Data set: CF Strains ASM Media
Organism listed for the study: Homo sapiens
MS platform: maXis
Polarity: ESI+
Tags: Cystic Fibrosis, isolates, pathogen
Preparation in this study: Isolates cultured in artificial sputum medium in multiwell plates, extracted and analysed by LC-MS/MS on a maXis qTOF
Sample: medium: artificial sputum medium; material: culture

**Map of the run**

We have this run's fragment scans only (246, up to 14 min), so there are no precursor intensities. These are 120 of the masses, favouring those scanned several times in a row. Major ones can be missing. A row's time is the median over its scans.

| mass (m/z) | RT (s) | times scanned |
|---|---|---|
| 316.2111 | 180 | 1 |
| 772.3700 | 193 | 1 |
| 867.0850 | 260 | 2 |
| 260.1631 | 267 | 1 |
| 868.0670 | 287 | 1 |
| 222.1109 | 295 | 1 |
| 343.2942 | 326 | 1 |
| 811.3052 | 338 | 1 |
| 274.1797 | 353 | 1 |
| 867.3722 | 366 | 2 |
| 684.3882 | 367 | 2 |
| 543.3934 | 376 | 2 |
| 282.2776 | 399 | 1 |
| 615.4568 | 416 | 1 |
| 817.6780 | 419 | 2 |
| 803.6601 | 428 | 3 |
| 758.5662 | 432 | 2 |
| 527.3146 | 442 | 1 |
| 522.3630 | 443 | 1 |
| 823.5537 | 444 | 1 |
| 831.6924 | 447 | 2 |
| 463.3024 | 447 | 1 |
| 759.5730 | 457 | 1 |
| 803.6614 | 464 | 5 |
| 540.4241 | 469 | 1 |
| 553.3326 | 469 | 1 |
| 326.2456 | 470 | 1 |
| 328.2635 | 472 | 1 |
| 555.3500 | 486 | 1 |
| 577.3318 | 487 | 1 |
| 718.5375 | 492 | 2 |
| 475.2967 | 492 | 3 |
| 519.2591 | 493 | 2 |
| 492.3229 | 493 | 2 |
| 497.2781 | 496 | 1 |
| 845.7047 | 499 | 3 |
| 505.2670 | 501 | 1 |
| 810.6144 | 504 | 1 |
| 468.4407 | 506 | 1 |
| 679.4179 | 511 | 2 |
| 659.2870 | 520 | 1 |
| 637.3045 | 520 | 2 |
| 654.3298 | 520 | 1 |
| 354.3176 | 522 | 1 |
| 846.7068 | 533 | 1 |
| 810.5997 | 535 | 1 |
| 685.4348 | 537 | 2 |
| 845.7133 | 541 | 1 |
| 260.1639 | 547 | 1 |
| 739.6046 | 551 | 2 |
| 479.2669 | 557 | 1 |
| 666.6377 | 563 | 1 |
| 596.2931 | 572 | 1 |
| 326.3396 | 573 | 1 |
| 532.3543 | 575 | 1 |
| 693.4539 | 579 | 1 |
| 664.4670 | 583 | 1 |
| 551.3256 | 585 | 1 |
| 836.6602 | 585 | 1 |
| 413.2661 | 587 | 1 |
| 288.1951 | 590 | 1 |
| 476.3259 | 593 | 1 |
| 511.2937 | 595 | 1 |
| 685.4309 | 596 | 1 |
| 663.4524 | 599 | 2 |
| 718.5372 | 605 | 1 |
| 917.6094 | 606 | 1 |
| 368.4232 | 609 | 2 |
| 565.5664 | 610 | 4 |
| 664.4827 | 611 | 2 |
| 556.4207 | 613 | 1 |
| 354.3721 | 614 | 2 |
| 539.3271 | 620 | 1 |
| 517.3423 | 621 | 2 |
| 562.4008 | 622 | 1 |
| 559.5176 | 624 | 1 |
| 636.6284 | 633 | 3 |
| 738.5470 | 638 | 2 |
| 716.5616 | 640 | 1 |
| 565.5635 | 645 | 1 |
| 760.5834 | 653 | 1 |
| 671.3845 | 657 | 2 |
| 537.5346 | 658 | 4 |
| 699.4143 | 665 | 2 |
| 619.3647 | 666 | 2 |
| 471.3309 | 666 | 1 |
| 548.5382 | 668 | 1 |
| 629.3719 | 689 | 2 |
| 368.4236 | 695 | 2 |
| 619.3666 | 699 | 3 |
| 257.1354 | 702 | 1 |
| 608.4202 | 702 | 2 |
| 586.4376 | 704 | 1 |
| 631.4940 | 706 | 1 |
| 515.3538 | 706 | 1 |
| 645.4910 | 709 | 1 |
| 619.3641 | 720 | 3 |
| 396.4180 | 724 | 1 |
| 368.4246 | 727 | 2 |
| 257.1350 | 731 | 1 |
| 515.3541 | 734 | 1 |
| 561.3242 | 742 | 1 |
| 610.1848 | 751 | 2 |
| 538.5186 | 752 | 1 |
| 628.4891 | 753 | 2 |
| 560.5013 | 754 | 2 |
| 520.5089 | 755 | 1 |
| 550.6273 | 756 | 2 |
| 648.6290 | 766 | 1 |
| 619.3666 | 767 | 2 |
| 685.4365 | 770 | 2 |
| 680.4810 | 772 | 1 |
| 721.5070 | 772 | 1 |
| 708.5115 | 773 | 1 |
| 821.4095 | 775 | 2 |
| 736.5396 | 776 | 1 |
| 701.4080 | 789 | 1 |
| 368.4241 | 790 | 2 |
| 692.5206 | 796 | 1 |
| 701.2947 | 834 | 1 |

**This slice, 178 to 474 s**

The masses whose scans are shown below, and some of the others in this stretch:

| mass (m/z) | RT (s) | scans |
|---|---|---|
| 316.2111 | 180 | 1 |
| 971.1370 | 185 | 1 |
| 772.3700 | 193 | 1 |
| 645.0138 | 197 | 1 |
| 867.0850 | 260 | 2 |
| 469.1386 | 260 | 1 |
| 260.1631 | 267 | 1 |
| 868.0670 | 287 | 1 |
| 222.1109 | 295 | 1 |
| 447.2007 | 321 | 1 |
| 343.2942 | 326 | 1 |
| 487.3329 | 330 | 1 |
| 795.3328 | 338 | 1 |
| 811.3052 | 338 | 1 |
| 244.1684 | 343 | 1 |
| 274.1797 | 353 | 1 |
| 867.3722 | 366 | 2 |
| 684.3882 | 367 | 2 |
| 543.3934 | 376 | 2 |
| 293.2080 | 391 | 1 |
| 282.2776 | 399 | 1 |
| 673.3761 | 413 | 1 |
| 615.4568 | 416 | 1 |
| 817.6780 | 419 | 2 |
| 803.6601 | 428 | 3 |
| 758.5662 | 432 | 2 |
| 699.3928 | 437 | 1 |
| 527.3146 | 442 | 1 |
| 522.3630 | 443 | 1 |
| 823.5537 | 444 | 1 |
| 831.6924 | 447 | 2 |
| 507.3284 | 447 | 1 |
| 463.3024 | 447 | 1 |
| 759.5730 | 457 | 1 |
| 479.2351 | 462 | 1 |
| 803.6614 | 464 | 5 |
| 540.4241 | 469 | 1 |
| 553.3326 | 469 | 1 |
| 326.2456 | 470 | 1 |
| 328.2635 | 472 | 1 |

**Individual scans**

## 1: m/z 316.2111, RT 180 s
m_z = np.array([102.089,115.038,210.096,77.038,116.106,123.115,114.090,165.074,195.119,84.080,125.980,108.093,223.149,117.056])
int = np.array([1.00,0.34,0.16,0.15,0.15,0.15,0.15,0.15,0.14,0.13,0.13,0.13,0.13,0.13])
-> Best ion formula, uncertain: C16H30NO5+. This spectrum alone may not be enough to confirm it.

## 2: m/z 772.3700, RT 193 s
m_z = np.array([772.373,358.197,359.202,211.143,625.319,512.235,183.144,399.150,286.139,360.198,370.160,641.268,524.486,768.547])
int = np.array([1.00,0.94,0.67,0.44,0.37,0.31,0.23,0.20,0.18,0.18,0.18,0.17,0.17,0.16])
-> Ion C33H54N7O14+, likely [M+H]+ of C33H53N7O14; structure open. This scan alone may not settle the call.
Fragment ions:
- 641.268 C28H41N4O13+
- 772.373 precursor

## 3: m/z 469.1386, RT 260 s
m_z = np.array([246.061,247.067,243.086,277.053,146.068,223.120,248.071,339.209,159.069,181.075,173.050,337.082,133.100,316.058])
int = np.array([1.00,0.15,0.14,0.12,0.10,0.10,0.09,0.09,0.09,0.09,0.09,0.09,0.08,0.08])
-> Best ion formula, uncertain: C26H18N6NaO2+. Another ion of the same compound would help confirm this.
Fragment ions:
- 248.071 C16H10NO2+

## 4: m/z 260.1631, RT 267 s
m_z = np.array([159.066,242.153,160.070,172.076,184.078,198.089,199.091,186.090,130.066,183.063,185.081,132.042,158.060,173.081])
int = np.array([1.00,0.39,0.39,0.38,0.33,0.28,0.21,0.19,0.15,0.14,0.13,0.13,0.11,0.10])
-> Ion C16H22NO2+, likely [M+H]+ of C16H21NO2; structure open.

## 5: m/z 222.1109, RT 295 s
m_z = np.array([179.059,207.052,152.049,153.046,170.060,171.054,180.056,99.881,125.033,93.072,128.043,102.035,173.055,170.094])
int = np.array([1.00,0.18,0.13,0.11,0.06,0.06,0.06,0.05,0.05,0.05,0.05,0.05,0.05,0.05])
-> Candidate ion formulas, none certain: C12H16NO3+, score 0.19.

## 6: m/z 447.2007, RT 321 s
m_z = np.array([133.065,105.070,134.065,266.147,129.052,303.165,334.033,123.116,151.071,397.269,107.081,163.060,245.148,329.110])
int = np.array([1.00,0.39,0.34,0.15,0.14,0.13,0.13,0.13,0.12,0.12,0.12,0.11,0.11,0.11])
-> By mass alone: 107.081 C3H11N2O2+, 105.070 C8H9+.

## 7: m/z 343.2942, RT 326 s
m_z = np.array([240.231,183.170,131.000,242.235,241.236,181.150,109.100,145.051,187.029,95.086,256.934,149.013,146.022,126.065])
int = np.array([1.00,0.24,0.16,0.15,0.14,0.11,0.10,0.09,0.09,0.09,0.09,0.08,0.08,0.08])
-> Best ion formula, uncertain: C19H39N2O3+. Likely class: Carboxylic acids and derivatives.
Fragment ions:
- 95.086 C7H11+
- 109.100 C8H13+
- 240.231 C15H30NO+

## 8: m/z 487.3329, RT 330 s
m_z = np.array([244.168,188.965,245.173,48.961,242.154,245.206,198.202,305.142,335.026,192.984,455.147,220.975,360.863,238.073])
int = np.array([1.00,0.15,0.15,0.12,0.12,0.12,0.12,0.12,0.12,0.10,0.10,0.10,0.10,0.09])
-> Best ion formula, uncertain: C32H43N2O2+.
Fragment ions:
- 242.154 C16H20NO+
- 244.168 C16H22NO+

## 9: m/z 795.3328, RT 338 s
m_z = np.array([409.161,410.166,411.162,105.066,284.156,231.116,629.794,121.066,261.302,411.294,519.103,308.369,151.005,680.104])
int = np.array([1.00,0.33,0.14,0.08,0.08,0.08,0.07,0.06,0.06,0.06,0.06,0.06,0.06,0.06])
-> Best ion formula, uncertain: C44H52NaO12+. Another ion of the same compound would help confirm this.
Fragment ions:
- 519.103 C29H20NaO8+

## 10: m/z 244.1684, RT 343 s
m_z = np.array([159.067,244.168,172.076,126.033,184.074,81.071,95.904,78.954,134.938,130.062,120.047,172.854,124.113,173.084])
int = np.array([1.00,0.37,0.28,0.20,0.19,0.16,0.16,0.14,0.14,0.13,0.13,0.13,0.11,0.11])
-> Ion C16H22NO+, likely [M+H]+ of C16H21NO; structure open.
Structure candidates for C16H21NO [M+H]+, most likely first:
- HHQ, CCCCCCCc1cc(=O)c2ccccc2[nH]1 19%
- 2-(5-methylhexyl)-1H-quinolin-4-one, CC(C)CCCCc1cc(=O)c2ccccc2[nH]1 15%
- not listed 66%
Fragment ions:
- 124.113 C8H14N+
- 172.076 C11H10NO+ (C5H12 lost)
- 244.168 precursor

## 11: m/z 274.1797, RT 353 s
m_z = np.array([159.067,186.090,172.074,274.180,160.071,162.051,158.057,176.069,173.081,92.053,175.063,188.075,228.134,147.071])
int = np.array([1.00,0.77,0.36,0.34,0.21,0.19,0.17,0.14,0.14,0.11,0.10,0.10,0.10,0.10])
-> Ion C17H24NO2+, likely [M+H]+ of C17H23NO2; structure open. This scan alone may not settle the call.
Structure candidates for C17H23NO2 [M+H]+, most likely first:
- 2-heptyl-1-methoxy-4(1H)-quinolinone, CCCCCCCc1cc(=O)c2ccccc2n1OC 5%
- 2-(8-hydroxyoctyl)-1H-quinolin-4-one, O=c1cc(CCCCCCCCO)[nH]c2ccccc12 5%
- 2-n-octyl-4-hydroxyquinoline N-oxide, CCCCCCCCc1cc(O)c2ccccc2[n+]1[O-] 3%
- not listed 87%
Fragment ions:
- 176.069 C10H10NO2+ (C7H14 lost)
- 186.090 C12H12NO+ (C5H12O lost)
- 274.180 precursor

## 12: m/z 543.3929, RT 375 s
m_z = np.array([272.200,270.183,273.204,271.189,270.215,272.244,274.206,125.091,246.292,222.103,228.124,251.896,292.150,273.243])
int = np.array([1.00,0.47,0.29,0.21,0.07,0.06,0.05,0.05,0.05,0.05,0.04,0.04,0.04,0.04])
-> Best ion formula, uncertain: C36H51N2O2+. This scan alone may not settle the call.
Fragment ions:
- 270.183 C18H24NO+
- 272.200 C18H26NO+

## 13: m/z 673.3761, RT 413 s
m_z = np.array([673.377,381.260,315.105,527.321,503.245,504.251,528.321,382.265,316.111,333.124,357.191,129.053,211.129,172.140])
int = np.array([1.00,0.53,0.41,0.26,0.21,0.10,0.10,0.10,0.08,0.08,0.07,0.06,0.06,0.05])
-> Tentatively Rha-Rha-C10-C10, CCCCCCCC(CC(=O)O)OC(=O)CC(CCCCCCC)OC1OC(C)C(O)C(O)C1OC1OC(C)C(O)C(O)C1O or a related isomer (C32H58O13, [M+Na]+). Likely class: Fatty Acyls.
Fragment ions:
- 129.053 C4H10NaO3+
- 211.129 C10H20NaO3+
- 315.105 C12H20NaO8+
- 381.260 C20H38NaO5+
- 673.377 precursor

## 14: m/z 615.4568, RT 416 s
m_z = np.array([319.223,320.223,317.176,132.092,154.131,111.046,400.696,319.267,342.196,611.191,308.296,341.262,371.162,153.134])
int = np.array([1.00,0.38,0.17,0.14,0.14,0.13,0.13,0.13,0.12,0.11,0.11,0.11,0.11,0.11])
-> The ion is C36H64NaO6+. This scan alone may not settle the call. Some main peaks are unassigned, so the spectrum may be mixed.

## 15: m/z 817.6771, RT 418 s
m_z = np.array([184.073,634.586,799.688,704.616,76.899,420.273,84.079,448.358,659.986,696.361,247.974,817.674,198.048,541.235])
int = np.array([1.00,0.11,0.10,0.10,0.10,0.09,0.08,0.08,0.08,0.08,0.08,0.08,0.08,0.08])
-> A weak lead: PC O-38:2, C46H90NO7P, [M+NH4]+.
Fragment ions:
- 184.073 C5H15NO4P+
- 634.586 C37H81NO4P+
- 817.674 precursor

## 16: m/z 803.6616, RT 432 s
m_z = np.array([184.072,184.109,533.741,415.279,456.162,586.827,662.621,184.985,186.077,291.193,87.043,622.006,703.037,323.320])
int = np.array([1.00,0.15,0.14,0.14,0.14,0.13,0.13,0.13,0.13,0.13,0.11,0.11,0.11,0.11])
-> A weak lead: SM 40:0;O4, C45H93N2O8P, [M+H-H2O]+.
Fragment ions:
- 87.043 C4H7O2+
- 184.072 C5H15NO4P+
- 184.109 C6H19NO3P+
- 184.985 C3H6O7P+
- 186.077 C8H12NO4+
- 662.621 C39H85NO4P+

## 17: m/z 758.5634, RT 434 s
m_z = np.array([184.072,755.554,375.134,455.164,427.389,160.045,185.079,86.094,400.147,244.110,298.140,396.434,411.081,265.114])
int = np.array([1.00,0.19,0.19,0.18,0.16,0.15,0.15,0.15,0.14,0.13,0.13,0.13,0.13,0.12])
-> Best ion formula, uncertain: C42H81NO8P+. This scan alone may not settle the call.

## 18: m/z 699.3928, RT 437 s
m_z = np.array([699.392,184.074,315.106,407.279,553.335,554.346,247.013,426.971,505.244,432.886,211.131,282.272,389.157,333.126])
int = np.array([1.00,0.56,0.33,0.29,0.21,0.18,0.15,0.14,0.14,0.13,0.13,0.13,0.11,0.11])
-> Mass differences fit C6H10O4 to 553.335.

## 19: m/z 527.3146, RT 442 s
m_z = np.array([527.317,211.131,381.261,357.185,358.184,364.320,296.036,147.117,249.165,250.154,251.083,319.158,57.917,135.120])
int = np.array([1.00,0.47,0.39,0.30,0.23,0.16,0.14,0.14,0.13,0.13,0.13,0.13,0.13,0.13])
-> Best ion formula, uncertain: C26H48NaO9+. This scan alone may not settle the call.

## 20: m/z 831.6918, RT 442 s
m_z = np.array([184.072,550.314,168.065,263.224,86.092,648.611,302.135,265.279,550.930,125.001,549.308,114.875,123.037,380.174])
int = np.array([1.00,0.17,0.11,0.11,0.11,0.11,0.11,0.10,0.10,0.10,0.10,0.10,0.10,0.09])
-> Ion C47H96N2O7P+, likely [M+H]+ of C47H95N2O7P; structure open. This scan alone may not settle the call.
Fragment ions:
- 125.001 C2H6O4P+
- 168.065 C8H10NO3+
- 184.072 C5H15NO4P+
- 302.135 C10H25NO7P+
- 648.611 C45H78NO+

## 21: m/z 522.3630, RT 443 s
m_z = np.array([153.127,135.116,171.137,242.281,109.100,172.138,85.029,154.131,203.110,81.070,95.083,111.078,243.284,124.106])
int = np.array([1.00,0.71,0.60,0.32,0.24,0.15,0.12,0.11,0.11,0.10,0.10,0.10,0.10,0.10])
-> Tentatively Rha-C10-C10, CCCCCCCC(CC(=O)O)OC(=O)CC(CCCCCCC)OC1OC(C)C(O)C(O)C1O or a related isomer (C26H48O9, [M+NH4]+).
Structure candidates for C26H48O9 [M+NH4]+, most likely first:
- Rha-C10-C10, CCCCCCCC(CC(=O)O)OC(=O)CC(CCCCCCC)OC1OC(C)C(O)C(O)C1O 31%
- CCCCCCCCCCCC(CC(=O)OC(CCC)CC(=O)O)OC1OC(C)C(O)C(O)C1O 10%
- CCCCCCCCCCCC(CC(=O)O)OC(=O)CC(CCC)OC1OC(C)C(O)C(O)C1O 8%
- not listed 51%
Fragment ions:
- 81.070 C6H9+
- 85.029 C4H5O2+
- 135.116 C10H15+
- 153.127 C10H17O+
- 171.137 C10H19O2+

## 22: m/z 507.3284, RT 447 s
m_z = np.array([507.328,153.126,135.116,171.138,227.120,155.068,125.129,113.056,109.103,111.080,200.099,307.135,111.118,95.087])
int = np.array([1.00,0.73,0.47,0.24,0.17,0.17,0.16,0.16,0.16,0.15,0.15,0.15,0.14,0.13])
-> By mass alone: 111.118 C8H15+, 109.103 C8H13+, 95.087 C7H11+.

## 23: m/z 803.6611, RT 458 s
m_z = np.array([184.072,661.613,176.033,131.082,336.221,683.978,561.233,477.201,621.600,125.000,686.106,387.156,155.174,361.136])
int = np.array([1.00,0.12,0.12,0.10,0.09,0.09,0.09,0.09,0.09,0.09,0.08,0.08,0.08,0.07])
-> Best ion formula, uncertain: C45H92N2O7P+.
Fragment ions:
- 125.000 C2H6O4P+
- 131.082 C5H11N2O2+
- 184.072 C5H15NO4P+
- 621.600 C44H77O+

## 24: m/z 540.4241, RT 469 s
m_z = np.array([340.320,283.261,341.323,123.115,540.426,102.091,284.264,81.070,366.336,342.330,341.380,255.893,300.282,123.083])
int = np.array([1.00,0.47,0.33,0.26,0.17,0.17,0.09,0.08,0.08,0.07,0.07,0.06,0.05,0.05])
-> Ion C31H58NO6+, likely [M+H]+ of C31H57NO6; structure open.
Structure candidates for C31H57NO6 [M+H]+, most likely first:
- CCCCCCCCCCCCCCCC(=O)OCCN1C(C)(C)CC(OC(=O)CCC(=O)O)CC1(C)C (in silico) 23%
- not listed 77%
Fragment ions:
- 81.070 C6H9+
- 102.091 C5H12NO+
- 123.115 C9H15+
- 283.261 C18H35O2+
- 340.320 C21H42NO2+
- 341.380 C23H49O+
- 366.336 C23H44NO2+
- 540.426 precursor

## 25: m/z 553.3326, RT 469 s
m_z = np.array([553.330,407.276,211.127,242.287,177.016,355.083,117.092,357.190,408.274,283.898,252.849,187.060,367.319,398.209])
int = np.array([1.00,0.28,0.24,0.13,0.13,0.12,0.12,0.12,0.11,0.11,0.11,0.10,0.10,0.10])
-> The ion is C28H50NaO9+. This scan alone may not settle the call.

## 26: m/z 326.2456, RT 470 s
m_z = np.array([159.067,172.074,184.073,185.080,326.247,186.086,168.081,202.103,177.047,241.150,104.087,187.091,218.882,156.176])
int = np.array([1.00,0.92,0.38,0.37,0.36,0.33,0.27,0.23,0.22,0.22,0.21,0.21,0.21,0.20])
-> By mass alone: 156.176 C10H22N+. Candidate ion formulas, none certain: C15H37NO4P+, score 0.32.

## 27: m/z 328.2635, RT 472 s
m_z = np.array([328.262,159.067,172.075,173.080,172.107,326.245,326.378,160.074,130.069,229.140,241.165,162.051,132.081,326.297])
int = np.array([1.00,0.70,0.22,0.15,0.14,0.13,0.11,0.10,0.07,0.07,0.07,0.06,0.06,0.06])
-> Ion C22H34NO+, likely [M+H]+ of C22H33NO; structure open. Likely class: Quinolines and derivatives.
Structure candidates for C22H33NO [M+H]+, most likely first:
- 2-Tridecyl-1H-quinolin-4-one, CCCCCCCCCCCCCc1cc(=O)c2ccccc2[nH]1 38%
- not listed 62%
Fragment ions:
- 132.081 C9H10N+
- 172.075 C11H10NO+
- 328.262 precursor

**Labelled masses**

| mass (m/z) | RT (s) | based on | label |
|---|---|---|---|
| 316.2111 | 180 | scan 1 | tentatively C16H30NO5+ |
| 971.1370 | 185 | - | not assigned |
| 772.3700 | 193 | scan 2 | probably C33H53N7O14 [M+H]+ |
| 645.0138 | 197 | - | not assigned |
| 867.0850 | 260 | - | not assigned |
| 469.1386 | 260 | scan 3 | tentatively C26H18N6NaO2+ |
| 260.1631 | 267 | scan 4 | probably C16H21NO2 [M+H]+ |
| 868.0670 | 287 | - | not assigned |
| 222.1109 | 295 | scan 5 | not assigned |
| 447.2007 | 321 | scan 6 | not assigned |
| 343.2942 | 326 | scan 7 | tentatively C19H39N2O3+ |
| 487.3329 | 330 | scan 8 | tentatively C32H43N2O2+ |
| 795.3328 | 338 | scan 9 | tentatively C44H52NaO12+ |
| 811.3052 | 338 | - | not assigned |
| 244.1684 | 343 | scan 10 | probably C16H21NO [M+H]+ |
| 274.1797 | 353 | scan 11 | probably C17H23NO2 [M+H]+ |
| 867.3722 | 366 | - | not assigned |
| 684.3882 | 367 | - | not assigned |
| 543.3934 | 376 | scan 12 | tentatively C36H51N2O2+ |
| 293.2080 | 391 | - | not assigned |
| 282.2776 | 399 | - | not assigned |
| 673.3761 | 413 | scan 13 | tentatively Rha-Rha-C10-C10 or an isomer, C32H58O13 [M+Na]+ |
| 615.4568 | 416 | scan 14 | probably C36H64NaO6+ (the spectrum may be mixed) |
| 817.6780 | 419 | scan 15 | tentatively PC O-38:2, C46H90NO7P [M+NH4]+ |
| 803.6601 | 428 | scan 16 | tentatively SM 40:0;O4, C45H93N2O8P [M+H-H2O]+ |
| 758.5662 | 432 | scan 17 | tentatively C42H81NO8P+ |
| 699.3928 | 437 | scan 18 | not assigned |
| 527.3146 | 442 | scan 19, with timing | probably [M+Na]+ of the molecule that gives 522.3630 (tentatively Rha-C10-C10 or an isomer) |
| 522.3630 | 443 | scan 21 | tentatively Rha-C10-C10 or an isomer, C26H48O9 [M+NH4]+ |
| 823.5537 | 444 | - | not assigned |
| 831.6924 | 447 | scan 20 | probably C47H95N2O7P [M+H]+ |
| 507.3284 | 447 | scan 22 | not assigned |
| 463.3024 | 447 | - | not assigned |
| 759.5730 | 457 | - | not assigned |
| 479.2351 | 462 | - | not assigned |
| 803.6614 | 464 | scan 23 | tentatively C45H92N2O7P+ |
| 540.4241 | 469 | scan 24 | probably C31H57NO6 [M+H]+ |
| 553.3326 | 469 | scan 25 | probably C28H50NaO9+ |
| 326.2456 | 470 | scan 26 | not assigned |
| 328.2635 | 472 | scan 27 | probably C22H33NO [M+H]+ |

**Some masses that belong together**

- At 443 s, 2 masses probably come from one molecule, tentatively Rha-C10-C10 or an isomer (C26H48O9): 522.3630 [M+NH4]+ and 527.3146 [M+Na]+.